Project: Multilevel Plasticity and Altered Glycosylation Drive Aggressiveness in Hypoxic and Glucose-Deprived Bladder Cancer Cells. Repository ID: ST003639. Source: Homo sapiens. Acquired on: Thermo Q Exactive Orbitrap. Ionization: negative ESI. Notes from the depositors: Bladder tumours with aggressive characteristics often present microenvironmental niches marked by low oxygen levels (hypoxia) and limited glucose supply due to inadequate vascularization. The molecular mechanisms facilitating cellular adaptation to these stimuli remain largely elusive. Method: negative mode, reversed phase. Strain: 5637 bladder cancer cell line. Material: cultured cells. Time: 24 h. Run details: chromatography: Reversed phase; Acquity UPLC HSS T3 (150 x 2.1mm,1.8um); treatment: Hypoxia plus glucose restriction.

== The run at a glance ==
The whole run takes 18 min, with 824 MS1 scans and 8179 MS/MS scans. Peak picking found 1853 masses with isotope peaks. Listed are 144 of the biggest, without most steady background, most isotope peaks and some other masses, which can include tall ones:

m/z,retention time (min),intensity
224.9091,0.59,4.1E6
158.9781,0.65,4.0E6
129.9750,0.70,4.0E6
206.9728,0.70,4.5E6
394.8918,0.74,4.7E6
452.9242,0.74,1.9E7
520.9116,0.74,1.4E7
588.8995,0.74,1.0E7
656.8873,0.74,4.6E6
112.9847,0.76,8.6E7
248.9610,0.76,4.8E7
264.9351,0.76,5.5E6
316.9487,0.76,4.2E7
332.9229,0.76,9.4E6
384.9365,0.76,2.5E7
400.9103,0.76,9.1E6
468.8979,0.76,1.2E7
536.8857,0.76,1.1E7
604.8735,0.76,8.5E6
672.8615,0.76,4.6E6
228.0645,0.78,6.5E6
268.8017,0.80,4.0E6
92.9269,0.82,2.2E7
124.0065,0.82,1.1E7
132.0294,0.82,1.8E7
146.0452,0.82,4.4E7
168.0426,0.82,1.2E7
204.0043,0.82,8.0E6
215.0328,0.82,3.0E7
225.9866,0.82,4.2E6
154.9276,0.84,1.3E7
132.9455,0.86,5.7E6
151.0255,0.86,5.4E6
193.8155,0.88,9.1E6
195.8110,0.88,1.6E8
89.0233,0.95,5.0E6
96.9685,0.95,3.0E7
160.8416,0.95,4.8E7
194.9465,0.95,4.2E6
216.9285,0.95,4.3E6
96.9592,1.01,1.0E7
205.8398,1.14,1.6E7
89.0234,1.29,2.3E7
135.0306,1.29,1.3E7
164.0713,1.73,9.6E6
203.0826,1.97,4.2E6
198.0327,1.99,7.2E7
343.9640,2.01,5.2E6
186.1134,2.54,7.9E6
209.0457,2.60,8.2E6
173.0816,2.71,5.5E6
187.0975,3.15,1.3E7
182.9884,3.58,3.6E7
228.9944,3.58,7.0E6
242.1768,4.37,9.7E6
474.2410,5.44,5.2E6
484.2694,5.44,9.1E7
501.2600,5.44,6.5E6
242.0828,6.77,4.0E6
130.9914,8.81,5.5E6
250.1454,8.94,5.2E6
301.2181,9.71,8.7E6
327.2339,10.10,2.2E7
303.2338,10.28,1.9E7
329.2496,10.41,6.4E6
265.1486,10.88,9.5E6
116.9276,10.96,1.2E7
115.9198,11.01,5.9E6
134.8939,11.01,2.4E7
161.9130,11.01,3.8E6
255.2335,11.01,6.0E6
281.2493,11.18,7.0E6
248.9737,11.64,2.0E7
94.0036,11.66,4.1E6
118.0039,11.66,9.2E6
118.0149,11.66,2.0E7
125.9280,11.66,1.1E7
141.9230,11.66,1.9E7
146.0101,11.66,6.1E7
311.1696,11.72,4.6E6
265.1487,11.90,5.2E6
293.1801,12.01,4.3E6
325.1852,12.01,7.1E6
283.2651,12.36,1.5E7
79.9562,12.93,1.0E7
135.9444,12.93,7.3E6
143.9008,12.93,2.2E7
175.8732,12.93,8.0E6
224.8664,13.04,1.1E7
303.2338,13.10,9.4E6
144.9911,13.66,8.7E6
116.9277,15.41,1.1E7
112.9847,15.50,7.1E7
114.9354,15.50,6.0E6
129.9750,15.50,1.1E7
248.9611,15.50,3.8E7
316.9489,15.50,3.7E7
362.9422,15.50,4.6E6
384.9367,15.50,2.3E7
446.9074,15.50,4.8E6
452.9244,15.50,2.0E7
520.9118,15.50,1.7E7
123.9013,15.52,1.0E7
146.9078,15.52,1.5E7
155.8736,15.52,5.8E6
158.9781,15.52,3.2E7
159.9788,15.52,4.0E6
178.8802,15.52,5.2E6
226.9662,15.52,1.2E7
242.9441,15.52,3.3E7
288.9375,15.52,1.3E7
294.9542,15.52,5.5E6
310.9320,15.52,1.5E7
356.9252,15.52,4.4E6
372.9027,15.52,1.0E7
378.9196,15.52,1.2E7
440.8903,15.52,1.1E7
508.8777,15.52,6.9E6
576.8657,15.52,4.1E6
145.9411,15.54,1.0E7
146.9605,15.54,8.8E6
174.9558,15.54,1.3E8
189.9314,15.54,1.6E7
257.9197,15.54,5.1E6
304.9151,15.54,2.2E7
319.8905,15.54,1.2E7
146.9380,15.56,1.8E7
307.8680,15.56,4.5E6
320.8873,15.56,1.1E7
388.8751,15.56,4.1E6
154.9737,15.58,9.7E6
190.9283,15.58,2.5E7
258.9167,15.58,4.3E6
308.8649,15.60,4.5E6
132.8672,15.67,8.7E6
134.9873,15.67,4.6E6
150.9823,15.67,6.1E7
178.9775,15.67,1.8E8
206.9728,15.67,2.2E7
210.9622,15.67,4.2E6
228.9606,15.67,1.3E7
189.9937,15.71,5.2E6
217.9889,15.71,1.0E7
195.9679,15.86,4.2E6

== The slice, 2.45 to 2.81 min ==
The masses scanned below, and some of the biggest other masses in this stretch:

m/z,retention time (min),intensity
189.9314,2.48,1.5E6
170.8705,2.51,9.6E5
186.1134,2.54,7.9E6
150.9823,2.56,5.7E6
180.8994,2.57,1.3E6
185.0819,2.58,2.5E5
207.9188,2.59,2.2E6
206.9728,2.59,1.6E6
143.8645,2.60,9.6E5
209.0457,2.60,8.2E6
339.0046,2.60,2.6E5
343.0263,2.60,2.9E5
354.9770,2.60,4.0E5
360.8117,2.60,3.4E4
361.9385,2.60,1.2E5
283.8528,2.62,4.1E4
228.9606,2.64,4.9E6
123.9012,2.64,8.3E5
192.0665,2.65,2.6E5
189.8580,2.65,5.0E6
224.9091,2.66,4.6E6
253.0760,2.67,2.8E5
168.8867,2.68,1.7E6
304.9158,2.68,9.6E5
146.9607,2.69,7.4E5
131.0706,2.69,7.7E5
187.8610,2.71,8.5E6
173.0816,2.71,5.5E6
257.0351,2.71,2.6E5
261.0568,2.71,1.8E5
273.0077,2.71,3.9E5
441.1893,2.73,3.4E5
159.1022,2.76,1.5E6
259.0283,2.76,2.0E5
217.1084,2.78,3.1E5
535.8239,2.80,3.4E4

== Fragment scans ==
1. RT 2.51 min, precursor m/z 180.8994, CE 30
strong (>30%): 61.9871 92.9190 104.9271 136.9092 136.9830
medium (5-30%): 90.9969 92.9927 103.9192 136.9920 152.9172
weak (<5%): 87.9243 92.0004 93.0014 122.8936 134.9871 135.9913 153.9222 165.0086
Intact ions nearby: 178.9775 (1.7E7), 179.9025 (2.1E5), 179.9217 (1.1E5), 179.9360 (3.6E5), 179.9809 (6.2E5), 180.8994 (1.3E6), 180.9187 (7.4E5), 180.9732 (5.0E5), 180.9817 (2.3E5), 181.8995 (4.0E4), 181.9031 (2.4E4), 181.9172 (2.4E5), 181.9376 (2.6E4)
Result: Reads as inorganic or metal-containing ion. The spectrum may be mixed.

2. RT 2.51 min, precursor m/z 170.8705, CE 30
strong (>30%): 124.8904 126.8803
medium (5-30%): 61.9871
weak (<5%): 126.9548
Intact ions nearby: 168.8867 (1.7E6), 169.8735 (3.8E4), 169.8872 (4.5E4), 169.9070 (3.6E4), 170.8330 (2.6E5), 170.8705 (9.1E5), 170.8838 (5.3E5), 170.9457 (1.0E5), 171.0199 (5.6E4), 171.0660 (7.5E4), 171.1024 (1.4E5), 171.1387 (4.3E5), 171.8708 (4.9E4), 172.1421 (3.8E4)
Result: Reads as inorganic or metal-containing ion. The spectrum may be mixed.

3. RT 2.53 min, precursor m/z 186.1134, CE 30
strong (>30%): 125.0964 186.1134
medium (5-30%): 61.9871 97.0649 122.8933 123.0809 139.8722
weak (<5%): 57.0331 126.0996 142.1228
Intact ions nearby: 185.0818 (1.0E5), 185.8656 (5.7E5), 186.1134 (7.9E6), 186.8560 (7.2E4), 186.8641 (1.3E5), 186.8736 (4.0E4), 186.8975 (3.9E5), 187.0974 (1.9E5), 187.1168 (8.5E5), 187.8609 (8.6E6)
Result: Composition C9H16NO3-; not identified further. A better scan would help confirm this.

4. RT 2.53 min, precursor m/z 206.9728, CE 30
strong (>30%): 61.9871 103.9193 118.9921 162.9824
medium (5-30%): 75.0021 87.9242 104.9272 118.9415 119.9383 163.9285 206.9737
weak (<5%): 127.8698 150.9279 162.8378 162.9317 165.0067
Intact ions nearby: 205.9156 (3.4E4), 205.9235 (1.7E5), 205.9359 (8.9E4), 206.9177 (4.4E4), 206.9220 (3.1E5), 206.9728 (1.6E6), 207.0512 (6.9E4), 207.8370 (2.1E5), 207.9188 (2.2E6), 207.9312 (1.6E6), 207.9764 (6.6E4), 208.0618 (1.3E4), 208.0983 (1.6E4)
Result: Reads as inorganic or metal-containing ion.

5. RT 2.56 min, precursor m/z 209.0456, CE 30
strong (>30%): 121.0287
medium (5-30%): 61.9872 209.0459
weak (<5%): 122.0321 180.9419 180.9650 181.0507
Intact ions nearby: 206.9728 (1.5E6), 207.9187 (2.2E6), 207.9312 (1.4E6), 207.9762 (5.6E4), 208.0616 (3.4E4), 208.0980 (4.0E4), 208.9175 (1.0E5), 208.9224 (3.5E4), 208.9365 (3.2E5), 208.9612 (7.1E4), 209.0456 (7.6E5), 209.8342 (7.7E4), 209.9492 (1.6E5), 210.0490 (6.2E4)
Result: Composition C10H9O5-; not identified further. A better scan would help confirm this.

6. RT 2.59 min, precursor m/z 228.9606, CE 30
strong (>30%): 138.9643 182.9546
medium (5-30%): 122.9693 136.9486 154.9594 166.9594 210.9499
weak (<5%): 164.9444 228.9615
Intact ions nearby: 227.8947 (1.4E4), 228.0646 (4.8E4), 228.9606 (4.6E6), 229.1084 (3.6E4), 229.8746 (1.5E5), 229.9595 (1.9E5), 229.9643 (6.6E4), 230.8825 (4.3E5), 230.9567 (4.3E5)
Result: Reads as inorganic or metal-containing ion.

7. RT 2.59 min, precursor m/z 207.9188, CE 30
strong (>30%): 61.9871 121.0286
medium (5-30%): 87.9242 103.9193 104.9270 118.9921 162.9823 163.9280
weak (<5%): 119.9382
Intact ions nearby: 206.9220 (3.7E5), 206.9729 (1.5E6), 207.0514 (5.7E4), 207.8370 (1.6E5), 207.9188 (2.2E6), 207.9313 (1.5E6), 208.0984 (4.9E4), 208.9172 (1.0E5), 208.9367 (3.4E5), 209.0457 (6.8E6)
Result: Reads as inorganic or metal-containing ion.

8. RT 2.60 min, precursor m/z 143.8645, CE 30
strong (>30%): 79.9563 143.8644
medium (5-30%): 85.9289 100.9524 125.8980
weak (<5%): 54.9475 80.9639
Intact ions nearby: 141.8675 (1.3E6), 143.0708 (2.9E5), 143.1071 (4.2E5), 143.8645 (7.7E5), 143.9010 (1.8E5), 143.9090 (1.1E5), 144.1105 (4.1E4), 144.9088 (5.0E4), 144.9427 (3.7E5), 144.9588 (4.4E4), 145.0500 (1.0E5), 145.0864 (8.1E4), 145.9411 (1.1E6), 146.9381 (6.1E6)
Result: Reads as inorganic or metal-containing ion. The spectrum may be mixed.

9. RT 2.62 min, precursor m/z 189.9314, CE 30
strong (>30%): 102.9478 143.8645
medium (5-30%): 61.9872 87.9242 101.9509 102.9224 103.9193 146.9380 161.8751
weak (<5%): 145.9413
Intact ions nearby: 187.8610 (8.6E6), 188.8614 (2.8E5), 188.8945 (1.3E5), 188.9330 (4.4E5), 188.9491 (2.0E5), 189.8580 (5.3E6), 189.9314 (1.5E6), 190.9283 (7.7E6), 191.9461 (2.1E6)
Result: Reads as inorganic or metal-containing ion. The spectrum may be mixed.

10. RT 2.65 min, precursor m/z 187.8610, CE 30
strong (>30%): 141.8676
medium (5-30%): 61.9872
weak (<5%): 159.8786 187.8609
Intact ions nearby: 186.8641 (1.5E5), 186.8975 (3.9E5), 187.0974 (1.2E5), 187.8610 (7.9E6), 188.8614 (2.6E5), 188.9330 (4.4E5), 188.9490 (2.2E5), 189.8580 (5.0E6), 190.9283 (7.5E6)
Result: Reads as inorganic or metal-containing ion.

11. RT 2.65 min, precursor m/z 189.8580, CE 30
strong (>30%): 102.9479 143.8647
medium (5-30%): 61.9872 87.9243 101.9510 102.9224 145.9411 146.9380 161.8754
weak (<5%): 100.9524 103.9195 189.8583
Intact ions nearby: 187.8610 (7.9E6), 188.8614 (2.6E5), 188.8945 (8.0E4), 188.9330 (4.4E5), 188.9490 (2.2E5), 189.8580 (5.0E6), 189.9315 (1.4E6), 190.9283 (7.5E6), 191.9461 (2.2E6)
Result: Reads as inorganic or metal-containing ion.

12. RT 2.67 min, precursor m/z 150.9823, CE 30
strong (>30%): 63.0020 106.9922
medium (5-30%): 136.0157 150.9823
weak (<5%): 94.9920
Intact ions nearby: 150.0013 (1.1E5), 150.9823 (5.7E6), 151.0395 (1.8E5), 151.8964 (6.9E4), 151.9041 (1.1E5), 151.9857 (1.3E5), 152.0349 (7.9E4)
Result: Best ion formula, uncertain: C2H3N2O4S-.

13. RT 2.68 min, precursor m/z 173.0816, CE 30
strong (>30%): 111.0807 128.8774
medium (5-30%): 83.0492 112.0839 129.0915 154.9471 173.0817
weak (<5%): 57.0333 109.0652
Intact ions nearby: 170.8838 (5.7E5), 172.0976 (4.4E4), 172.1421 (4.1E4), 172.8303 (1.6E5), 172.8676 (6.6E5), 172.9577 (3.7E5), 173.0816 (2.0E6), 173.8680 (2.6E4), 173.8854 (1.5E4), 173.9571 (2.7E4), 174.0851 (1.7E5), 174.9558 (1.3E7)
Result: Composition C8H13O4-; not identified further. A better scan would help confirm this.

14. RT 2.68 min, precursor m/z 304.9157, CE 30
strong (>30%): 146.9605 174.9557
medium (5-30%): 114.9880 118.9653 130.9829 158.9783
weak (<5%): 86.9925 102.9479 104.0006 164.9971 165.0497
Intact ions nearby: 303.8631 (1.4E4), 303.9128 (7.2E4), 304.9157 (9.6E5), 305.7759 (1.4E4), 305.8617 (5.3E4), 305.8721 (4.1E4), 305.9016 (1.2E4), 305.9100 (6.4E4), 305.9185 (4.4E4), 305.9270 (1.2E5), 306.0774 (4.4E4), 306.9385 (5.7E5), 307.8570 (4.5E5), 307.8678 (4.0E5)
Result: Reads as inorganic or metal-containing ion.

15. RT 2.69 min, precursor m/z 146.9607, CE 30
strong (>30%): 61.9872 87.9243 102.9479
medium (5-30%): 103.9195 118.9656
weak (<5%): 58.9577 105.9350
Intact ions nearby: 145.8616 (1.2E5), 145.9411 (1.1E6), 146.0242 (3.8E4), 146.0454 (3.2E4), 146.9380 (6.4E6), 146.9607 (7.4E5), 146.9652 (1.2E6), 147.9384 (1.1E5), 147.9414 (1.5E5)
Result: Reads as inorganic or metal-containing ion. The spectrum may be mixed.

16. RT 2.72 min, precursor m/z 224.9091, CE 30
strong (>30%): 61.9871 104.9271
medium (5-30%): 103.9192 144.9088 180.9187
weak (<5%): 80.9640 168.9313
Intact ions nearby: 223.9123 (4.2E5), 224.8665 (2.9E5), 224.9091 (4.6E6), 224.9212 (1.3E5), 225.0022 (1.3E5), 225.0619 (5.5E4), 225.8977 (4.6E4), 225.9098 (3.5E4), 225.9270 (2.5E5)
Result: Reads as inorganic or metal-containing ion.

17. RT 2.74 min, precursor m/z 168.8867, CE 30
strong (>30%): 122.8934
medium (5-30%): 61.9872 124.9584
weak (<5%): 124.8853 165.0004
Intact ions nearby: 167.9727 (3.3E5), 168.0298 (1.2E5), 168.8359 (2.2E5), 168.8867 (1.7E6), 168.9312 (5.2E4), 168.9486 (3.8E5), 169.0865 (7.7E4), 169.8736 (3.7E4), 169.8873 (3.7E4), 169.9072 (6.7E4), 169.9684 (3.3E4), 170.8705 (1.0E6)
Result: Reads as inorganic or metal-containing ion.

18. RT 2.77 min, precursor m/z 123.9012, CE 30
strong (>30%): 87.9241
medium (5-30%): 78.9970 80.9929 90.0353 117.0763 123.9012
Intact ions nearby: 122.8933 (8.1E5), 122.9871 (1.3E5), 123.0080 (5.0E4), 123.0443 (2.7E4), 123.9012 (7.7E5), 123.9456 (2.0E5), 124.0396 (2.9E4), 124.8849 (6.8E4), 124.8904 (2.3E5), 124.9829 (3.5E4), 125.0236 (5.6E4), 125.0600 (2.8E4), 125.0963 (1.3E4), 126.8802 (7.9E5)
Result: Losses from the precursor: HCl to 87.9241. Formula: undetermined. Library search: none.

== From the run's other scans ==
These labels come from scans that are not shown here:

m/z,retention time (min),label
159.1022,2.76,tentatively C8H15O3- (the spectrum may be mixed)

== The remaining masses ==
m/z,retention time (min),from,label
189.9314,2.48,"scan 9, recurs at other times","probably an inorganic or metal-containing ion (perhaps background, or a peak's tail)"
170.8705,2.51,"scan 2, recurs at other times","probably an inorganic or metal-containing ion (perhaps background, or a peak's tail)"
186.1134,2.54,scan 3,probably C9H16NO3-
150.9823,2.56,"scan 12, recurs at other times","tentatively C2H3N2O4S- (perhaps background, or a peak's tail)"
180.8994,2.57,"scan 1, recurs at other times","probably an inorganic or metal-containing ion (perhaps background, or a peak's tail)"
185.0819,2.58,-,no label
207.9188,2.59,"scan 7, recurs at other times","probably an inorganic or metal-containing ion (perhaps background, or a peak's tail)"
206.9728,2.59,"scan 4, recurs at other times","probably an inorganic or metal-containing ion (perhaps background, or a peak's tail)"
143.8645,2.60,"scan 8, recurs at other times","probably an inorganic or metal-containing ion (perhaps background, or a peak's tail)"
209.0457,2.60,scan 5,probably C10H9O5-
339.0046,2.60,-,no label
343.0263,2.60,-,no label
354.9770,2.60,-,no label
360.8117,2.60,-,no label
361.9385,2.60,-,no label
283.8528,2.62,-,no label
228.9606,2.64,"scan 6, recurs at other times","probably an inorganic or metal-containing ion (perhaps background, or a peak's tail)"
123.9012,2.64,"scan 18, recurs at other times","no label (perhaps background, or a peak's tail)"
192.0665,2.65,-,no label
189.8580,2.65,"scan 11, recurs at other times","probably an inorganic or metal-containing ion (perhaps background, or a peak's tail)"
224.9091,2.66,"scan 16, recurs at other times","probably an inorganic or metal-containing ion (perhaps background, or a peak's tail)"
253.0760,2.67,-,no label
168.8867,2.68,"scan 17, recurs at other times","probably an inorganic or metal-containing ion (perhaps background, or a peak's tail)"
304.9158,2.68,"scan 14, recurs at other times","probably an inorganic or metal-containing ion (perhaps background, or a peak's tail)"
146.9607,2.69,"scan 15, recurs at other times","probably an inorganic or metal-containing ion (perhaps background, or a peak's tail)"
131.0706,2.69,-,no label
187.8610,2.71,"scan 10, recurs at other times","probably an inorganic or metal-containing ion (perhaps background, or a peak's tail)"
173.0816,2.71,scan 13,probably C8H13O4-
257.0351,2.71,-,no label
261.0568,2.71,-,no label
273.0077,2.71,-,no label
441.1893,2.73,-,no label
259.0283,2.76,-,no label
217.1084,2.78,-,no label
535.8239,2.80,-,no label